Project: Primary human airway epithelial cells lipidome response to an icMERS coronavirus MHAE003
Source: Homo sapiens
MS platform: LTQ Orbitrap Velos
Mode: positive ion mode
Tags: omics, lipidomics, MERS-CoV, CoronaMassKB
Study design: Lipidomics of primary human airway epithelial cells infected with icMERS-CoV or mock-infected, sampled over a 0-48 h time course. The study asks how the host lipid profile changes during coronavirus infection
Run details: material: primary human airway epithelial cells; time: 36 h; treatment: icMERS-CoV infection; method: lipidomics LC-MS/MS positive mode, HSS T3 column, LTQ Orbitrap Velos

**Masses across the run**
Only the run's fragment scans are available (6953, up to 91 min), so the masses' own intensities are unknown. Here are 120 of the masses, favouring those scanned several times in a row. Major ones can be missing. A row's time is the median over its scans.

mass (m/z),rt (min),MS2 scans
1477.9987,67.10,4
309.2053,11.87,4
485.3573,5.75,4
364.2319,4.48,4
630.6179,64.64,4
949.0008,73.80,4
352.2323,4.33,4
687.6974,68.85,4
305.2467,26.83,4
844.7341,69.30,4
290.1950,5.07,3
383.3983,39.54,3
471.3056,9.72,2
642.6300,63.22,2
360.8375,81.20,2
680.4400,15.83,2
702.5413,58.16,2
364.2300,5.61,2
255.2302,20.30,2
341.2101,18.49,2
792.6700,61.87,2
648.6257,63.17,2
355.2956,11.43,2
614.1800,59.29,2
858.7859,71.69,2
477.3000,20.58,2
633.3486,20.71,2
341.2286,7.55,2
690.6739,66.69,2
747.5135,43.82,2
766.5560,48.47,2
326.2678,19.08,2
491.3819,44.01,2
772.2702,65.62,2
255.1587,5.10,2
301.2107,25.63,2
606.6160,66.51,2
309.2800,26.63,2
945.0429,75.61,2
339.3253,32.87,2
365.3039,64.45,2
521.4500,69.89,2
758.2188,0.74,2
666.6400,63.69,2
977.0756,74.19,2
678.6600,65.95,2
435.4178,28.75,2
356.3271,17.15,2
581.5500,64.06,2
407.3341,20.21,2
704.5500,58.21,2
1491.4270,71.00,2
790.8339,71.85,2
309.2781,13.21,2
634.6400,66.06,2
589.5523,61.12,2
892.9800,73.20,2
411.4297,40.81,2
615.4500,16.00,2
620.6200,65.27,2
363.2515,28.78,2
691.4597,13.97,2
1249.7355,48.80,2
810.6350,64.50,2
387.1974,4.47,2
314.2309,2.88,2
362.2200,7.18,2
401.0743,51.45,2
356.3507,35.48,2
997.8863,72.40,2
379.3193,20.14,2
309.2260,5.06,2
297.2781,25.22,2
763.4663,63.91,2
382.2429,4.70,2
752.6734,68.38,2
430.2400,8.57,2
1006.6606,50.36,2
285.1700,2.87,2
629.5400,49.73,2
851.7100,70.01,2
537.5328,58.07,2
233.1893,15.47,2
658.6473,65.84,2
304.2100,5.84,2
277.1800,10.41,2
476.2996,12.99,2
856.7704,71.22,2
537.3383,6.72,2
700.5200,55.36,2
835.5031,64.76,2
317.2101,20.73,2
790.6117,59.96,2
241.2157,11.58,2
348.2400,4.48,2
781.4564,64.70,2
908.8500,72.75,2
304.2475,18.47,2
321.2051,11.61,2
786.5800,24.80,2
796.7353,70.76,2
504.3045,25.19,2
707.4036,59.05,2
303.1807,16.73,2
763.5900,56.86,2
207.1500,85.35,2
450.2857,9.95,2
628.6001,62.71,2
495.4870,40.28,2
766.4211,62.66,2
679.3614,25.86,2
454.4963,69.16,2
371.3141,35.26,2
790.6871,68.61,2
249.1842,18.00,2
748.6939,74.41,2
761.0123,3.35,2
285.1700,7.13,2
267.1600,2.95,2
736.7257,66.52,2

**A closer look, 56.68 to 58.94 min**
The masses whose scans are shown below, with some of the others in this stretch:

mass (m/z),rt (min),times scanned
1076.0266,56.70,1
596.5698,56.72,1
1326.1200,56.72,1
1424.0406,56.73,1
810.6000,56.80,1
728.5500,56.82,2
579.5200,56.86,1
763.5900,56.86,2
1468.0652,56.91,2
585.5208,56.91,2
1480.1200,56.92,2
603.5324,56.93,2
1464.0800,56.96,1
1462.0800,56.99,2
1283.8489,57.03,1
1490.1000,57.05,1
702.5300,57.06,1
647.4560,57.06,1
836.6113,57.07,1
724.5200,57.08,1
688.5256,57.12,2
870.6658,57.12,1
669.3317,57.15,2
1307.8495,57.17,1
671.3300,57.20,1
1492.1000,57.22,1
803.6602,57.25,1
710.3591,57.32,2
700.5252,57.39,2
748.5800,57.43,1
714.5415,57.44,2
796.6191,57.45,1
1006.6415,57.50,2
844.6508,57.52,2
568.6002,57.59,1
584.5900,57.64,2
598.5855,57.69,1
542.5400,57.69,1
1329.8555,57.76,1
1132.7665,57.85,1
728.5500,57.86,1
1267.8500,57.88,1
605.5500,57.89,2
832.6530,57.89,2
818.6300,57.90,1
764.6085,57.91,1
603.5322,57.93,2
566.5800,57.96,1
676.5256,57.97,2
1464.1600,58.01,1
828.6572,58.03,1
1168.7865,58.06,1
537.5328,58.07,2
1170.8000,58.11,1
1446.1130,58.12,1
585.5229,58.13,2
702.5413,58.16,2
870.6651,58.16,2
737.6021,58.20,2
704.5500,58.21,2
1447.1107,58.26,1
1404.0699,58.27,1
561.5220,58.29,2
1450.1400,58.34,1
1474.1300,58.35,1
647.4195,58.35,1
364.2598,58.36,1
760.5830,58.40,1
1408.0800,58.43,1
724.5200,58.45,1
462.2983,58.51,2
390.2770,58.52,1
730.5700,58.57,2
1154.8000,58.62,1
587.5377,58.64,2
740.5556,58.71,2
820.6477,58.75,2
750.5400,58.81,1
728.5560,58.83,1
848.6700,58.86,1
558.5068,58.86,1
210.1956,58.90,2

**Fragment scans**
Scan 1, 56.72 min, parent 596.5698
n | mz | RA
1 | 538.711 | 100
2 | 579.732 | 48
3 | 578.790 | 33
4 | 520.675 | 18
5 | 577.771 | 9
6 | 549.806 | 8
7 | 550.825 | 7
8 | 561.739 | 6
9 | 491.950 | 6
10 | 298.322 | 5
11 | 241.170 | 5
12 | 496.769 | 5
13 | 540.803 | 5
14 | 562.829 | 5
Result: Likely inorganic or metal-containing ion.

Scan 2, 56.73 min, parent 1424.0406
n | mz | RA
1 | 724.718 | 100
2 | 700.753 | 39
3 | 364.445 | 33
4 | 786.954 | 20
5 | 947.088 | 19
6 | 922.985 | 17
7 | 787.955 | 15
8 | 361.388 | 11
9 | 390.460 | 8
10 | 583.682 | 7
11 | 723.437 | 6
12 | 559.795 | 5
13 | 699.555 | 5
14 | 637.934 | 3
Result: Tentative composition C80H149N2O14P2+. This ion alone may not settle the call. Much of the strong signal is not assigned to this ion.

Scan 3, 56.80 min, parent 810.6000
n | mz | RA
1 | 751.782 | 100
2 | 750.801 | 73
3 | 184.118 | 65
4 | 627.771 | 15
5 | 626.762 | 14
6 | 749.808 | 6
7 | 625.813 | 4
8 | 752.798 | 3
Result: Tentative composition C46H85NO8P+. A better scan would help confirm this. Much of the strong signal is not assigned to this ion.

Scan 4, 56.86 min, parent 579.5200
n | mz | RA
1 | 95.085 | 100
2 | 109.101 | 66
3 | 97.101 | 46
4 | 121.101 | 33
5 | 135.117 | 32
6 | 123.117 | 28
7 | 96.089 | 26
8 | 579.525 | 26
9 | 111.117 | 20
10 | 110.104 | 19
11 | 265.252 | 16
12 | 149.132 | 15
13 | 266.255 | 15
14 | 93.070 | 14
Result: By mass alone: 149.132 C11H17+, 135.117 C10H15+, 123.117 C9H15+, 121.101 C9H13+, 111.117 C8H15+, 109.101 C8H13+, 97.101 C7H13+, 95.085 C7H11+, 93.070 C7H9+. Formula: undetermined. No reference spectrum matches.

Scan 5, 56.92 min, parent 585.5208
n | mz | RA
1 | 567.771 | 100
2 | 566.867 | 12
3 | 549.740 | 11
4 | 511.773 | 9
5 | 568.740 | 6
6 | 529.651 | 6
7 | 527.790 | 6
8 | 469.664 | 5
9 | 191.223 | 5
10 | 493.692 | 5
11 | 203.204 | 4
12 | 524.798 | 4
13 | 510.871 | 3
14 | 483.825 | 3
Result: Likely inorganic or metal-containing ion.

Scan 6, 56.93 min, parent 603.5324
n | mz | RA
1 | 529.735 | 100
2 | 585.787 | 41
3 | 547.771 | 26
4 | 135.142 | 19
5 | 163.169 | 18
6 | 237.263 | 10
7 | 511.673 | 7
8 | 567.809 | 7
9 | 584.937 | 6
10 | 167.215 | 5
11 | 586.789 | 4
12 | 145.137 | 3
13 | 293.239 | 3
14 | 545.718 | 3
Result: Tentative composition C39H71O4+.

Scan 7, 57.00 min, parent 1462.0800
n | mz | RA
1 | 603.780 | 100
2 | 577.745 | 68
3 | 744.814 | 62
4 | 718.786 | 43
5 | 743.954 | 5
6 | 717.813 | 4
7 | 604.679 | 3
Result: Tentative composition C78H156N2NaO16P2+. This ion alone may not settle the call. Much of the strong signal is not assigned to this ion.

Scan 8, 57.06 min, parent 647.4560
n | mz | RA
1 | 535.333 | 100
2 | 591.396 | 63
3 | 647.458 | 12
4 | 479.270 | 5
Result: [M+H]+ of C42H63O3P, probably Irgafos 168, CC(C)(C)c1ccc(OP(Oc2ccc(C(C)(C)C)cc2C(C)(C)C)Oc2ccc(C(C)(C)C)cc2C(C)(C)C)c(C(C)(C)C)c1.
Annotated peaks:
  m/z 647.458 C42H64O3P+ precursor
  m/z 591.396 C38H56O3P+
  m/z 535.333 C34H48O3P+
  m/z 479.270 C30H40O3P+
Ranked candidates for C42H63O3P [M+H]+:
  Irgafos 168, CC(C)(C)c1ccc(OP(Oc2ccc(C(C)(C)C)cc2C(C)(C)C)Oc2ccc(C(C)(C)C)cc2C(C)(C)C)c(C(C)(C)C)c1, p=0.83
  other, p=0.17

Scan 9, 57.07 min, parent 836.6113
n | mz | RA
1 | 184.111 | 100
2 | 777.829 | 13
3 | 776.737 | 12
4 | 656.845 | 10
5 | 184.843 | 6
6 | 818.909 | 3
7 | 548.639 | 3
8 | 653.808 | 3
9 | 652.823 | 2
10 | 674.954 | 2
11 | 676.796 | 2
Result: Tentative composition C48H87NO8P+.
Annotated peaks:
  m/z 184.111 C13H14N+

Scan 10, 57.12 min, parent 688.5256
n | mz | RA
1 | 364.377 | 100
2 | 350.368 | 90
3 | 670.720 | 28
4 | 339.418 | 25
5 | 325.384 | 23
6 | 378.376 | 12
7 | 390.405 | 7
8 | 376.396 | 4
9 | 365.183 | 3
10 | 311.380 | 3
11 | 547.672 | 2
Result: Ion formula C38H75NO7P+; adduct and structure open. A better scan would help confirm this. Much of the strong signal is not assigned to this ion.

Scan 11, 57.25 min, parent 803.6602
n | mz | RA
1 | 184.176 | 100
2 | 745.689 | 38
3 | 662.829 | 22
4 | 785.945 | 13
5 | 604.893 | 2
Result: Tentative composition C45H92N2O7P+. A better scan would help confirm this. Much of the strong signal is not assigned to this ion.

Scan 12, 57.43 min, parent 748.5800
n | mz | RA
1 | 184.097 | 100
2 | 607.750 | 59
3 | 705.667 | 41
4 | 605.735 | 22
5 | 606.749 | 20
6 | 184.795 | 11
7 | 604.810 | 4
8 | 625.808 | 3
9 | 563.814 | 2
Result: Tentative composition C41H83NO8P+. A better scan would help confirm this. Much of the strong signal is not assigned to this ion.

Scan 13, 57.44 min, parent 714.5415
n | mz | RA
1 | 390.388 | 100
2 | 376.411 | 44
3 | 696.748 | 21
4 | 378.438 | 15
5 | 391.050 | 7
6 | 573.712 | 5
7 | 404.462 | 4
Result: Ion formula C40H77NO7P+; adduct and structure open. A better scan would help confirm this.

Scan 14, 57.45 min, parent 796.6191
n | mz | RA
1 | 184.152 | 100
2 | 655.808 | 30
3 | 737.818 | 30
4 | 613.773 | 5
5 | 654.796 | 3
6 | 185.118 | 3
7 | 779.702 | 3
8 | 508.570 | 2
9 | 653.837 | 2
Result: Tentative composition C46H87NO7P+. Much of the strong signal is not assigned to this ion.

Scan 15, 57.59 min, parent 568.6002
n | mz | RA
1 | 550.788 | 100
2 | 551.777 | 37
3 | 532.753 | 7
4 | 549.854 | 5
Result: Likely inorganic or metal-containing ion. A better scan would help confirm this.

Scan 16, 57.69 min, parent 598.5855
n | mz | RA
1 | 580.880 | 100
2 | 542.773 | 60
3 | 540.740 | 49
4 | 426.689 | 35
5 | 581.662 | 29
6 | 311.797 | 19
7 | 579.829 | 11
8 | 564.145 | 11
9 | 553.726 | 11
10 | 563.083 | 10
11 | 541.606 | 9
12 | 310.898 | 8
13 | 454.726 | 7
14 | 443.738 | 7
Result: Likely inorganic or metal-containing ion.

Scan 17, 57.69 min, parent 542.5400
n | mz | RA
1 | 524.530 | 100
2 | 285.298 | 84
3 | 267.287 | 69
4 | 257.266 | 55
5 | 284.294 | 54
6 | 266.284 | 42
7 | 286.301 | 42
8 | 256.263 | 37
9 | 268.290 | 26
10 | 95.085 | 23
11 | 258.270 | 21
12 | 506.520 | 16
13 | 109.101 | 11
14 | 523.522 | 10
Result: Mass differences fit H2O to 524.530, 2 H2O to 506.520. By mass alone: 109.101 C8H13+, 95.085 C7H11+. Formula: undetermined. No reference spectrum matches.

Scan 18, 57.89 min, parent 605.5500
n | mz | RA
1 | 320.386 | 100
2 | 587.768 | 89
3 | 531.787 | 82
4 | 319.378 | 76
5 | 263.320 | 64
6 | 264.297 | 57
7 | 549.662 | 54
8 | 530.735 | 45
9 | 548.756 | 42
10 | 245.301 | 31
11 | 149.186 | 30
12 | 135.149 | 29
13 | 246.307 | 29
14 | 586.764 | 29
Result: Ion formula C39H73O4+; adduct and structure open. A better scan would help confirm this.

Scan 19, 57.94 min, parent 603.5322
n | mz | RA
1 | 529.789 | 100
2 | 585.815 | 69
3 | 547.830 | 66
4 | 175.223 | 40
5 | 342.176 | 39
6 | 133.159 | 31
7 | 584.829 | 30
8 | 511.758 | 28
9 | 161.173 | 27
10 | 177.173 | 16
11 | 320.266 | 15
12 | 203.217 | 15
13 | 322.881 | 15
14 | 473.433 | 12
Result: Ion formula C39H71O4+; adduct and structure open. A better scan would help confirm this.

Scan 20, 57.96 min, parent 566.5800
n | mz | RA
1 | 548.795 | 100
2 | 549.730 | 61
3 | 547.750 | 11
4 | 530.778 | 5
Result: Likely inorganic or metal-containing ion.

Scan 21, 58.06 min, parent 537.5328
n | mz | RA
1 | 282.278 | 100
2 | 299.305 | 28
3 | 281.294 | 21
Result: Likely N-[2-(hexadecanoylamino)ethyl]hexadecanamide, CCCCCCCCCCCCCCCC(=O)NCCNC(=O)CCCCCCCCCCCCCCC or a close isomer (C34H68N2O2, [M+H]+). Likely class: Fatty Acyls.
Annotated peaks:
  m/z 299.305 C18H39N2O+
  m/z 282.278 C18H36NO+
  m/z 281.294 C18H37N2+

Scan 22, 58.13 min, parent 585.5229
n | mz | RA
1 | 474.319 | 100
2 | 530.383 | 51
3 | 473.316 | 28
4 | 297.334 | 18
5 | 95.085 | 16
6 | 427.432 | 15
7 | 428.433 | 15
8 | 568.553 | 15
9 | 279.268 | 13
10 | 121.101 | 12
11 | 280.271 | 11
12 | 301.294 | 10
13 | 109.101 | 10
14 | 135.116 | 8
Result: By mass alone: 135.116 C10H15+, 121.101 C9H13+, 109.101 C8H13+, 95.085 C7H11+. Formula: undetermined. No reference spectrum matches.

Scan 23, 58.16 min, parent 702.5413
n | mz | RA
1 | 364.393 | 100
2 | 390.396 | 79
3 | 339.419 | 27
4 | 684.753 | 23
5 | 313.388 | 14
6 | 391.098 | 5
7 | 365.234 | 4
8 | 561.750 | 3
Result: Ion formula C39H77NO7P+; adduct and structure open. A better scan would help confirm this.

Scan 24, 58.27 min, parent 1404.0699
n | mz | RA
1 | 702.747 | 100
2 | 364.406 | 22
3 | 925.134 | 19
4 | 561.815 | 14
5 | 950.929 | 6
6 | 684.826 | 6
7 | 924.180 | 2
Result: Ion formula C78H153N2O14P2+; adduct and structure open. This ion alone may not settle the call. Much of the strong signal is not assigned to this ion.

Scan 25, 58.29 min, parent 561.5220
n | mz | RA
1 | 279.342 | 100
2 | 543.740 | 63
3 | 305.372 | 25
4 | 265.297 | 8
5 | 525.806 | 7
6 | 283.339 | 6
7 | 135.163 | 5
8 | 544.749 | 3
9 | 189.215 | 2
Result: Tentative composition C37H69O3+. A better scan would help confirm this. Much of the strong signal is not assigned to this ion.

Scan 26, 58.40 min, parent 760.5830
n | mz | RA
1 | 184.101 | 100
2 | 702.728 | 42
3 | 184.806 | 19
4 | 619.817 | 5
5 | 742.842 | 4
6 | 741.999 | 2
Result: Ion formula C42H83NO8P+; adduct and structure open. A better scan would help confirm this.

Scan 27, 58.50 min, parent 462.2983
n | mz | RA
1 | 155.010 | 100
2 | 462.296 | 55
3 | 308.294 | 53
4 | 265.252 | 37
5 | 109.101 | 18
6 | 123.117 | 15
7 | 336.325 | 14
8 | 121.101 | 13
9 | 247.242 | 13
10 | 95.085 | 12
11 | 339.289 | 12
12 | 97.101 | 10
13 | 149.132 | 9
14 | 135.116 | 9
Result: By mass alone: 149.132 C11H17+, 135.116 C10H15+, 123.117 C9H15+, 121.101 C9H13+, 109.101 C8H13+, 97.101 C7H13+, 95.085 C7H11+. Formula: undetermined. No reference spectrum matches.

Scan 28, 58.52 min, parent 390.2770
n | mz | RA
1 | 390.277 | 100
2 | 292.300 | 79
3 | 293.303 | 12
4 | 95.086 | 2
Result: C20H41NO4P+; most likely C20H40NO4P as [M+H]+. No structure assigned.
Annotated peaks:
  m/z 390.277 C20H41NO4P+ precursor
  m/z 292.300 C20H38N+
Ranked candidates for C20H40NO4P [M+H]+:
  CCCCCC=CCC=CCCCCCCCCNCCOP(=O)(O)O (in silico), p=0.16
  other, p=0.84

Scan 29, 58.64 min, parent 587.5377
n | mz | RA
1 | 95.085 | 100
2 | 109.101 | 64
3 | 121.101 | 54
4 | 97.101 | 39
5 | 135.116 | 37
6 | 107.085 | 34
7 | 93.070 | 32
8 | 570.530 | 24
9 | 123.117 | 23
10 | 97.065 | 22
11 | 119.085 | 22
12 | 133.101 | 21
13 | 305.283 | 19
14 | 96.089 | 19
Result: Tentative composition C39H71O3+.
Annotated peaks:
  m/z 305.283 C21H37O+
  m/z 135.116 C10H15+
  m/z 133.101 C10H13+
  m/z 123.117 C9H15+
  m/z 121.101 C9H13+
  m/z 119.085 C9H11+
  m/z 109.101 C8H13+
  m/z 107.085 C8H11+
  m/z 97.101 C7H13+
  m/z 97.065 C6H9O+
  m/z 95.085 C7H11+
  m/z 93.070 C7H9+

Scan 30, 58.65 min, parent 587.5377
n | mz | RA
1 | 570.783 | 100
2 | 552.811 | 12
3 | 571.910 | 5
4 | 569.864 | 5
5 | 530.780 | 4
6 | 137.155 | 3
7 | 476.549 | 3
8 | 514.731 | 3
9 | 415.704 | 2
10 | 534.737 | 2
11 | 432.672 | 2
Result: Likely inorganic or metal-containing ion.

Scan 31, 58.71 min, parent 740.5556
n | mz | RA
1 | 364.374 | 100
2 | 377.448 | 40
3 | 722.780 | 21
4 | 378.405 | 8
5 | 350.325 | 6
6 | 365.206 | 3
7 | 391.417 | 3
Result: Tentative composition C42H79NO7P+. Much of the strong signal is not assigned to this ion.

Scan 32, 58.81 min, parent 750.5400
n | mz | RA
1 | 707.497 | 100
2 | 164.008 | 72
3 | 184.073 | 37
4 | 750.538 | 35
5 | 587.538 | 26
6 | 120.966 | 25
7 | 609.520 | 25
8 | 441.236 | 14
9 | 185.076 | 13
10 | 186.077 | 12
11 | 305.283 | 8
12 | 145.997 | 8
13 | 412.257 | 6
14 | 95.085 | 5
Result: Tentative composition C41H78NNaO7P+. A better scan would help confirm this.
Annotated peaks:
  m/z 750.538 C41H78NNaO7P+ precursor
  m/z 707.497 C39H73NaO7P+
  m/z 441.236 C21H39NaO6P+
  m/z 412.257 C20H40NNaO4P+
  m/z 305.283 C21H37O+
  m/z 164.008 C2H8NNaO4P+
  m/z 145.997 C2H6NNaO3P+
  m/z 95.085 C7H11+

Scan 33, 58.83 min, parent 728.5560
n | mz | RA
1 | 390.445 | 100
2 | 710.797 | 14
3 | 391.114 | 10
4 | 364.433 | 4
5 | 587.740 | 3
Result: Tentative composition C41H79NO7P+. Much of the strong signal is not assigned to this ion.

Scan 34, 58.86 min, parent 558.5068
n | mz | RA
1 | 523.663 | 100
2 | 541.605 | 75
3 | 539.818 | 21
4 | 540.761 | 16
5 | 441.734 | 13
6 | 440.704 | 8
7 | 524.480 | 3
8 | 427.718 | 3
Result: Likely inorganic or metal-containing ion.

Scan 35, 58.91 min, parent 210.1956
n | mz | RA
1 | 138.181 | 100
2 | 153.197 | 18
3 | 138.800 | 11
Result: Ion formula C12H24N3+; adduct and structure open. A better scan would help confirm this. Much of the strong signal is not assigned to this ion.

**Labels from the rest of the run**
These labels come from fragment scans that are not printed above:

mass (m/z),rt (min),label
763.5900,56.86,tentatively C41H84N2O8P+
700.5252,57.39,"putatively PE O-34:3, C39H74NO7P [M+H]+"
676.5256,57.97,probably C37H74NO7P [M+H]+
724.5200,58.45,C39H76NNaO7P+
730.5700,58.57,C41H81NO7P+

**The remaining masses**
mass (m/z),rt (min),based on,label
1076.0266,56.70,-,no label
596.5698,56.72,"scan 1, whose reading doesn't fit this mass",no label
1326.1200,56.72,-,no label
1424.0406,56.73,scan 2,tentatively C80H149N2O14P2+ (the spectrum may be mixed)
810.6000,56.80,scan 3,tentatively C46H85NO8P+ (the spectrum may be mixed)
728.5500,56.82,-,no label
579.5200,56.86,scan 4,no label
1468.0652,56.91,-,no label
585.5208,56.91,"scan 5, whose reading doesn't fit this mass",no label
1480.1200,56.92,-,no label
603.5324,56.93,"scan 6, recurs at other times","tentatively C39H71O4+ (perhaps background, or a peak's tail)"
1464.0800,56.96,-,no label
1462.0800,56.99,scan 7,tentatively C78H156N2NaO16P2+ (the spectrum may be mixed)
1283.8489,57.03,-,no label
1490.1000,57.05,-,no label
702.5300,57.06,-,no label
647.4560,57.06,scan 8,"likely Irgafos 168, C42H63O3P [M+H]+, usually a lab contaminant"
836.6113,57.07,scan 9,tentatively C48H87NO8P+
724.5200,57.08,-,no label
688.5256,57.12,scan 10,probably C38H75NO7P+ (the spectrum may be mixed)
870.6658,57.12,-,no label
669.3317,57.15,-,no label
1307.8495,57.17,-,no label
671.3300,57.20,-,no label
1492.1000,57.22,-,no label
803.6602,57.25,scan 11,tentatively C45H92N2O7P+ (the spectrum may be mixed)
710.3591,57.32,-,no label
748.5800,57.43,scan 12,tentatively C41H83NO8P+ (the spectrum may be mixed)
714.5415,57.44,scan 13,probably C40H77NO7P+
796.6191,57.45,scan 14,tentatively C46H87NO7P+ (the spectrum may be mixed)
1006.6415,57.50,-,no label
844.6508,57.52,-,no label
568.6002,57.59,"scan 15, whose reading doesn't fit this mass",no label
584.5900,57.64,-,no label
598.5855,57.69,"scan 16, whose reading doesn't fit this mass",no label
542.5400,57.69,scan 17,no label
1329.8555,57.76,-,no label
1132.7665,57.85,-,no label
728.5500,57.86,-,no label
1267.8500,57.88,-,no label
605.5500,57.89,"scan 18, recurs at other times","probably C39H73O4+ (perhaps background, or a peak's tail)"
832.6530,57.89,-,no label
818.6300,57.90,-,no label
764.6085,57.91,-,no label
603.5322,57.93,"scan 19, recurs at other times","probably C39H71O4+ (perhaps background, or a peak's tail)"
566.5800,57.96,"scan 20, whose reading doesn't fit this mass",no label
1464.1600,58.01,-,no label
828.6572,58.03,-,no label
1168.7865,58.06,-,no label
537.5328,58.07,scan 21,"likely N-[2-(hexadecanoylamino)ethyl]hexadecanamide or an isomer, C34H68N2O2 [M+H]+, usually a lab contaminant"
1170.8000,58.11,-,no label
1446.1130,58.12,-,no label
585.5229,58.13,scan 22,no label
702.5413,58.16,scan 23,probably C39H77NO7P+
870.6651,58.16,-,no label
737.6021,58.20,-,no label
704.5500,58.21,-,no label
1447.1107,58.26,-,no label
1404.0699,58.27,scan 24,probably C78H153N2O14P2+ (the spectrum may be mixed)
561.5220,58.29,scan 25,tentatively C37H69O3+ (the spectrum may be mixed)
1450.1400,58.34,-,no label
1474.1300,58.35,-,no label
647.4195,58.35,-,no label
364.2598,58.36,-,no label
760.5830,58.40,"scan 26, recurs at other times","probably C42H83NO8P+ (perhaps background, or a peak's tail)"
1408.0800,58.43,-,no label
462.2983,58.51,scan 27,no label
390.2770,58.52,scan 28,probably C20H40NO4P [M+H]+
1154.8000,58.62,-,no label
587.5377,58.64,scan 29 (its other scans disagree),tentatively C39H71O3+
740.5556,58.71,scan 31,tentatively C42H79NO7P+ (the spectrum may be mixed)
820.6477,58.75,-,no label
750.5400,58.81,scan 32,tentatively C41H78NNaO7P+
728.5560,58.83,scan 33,tentatively C41H79NO7P+ (the spectrum may be mixed)
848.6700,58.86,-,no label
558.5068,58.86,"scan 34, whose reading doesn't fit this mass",no label
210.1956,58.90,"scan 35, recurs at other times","probably C12H24N3+ (the spectrum may be mixed) (perhaps background, or a peak's tail)"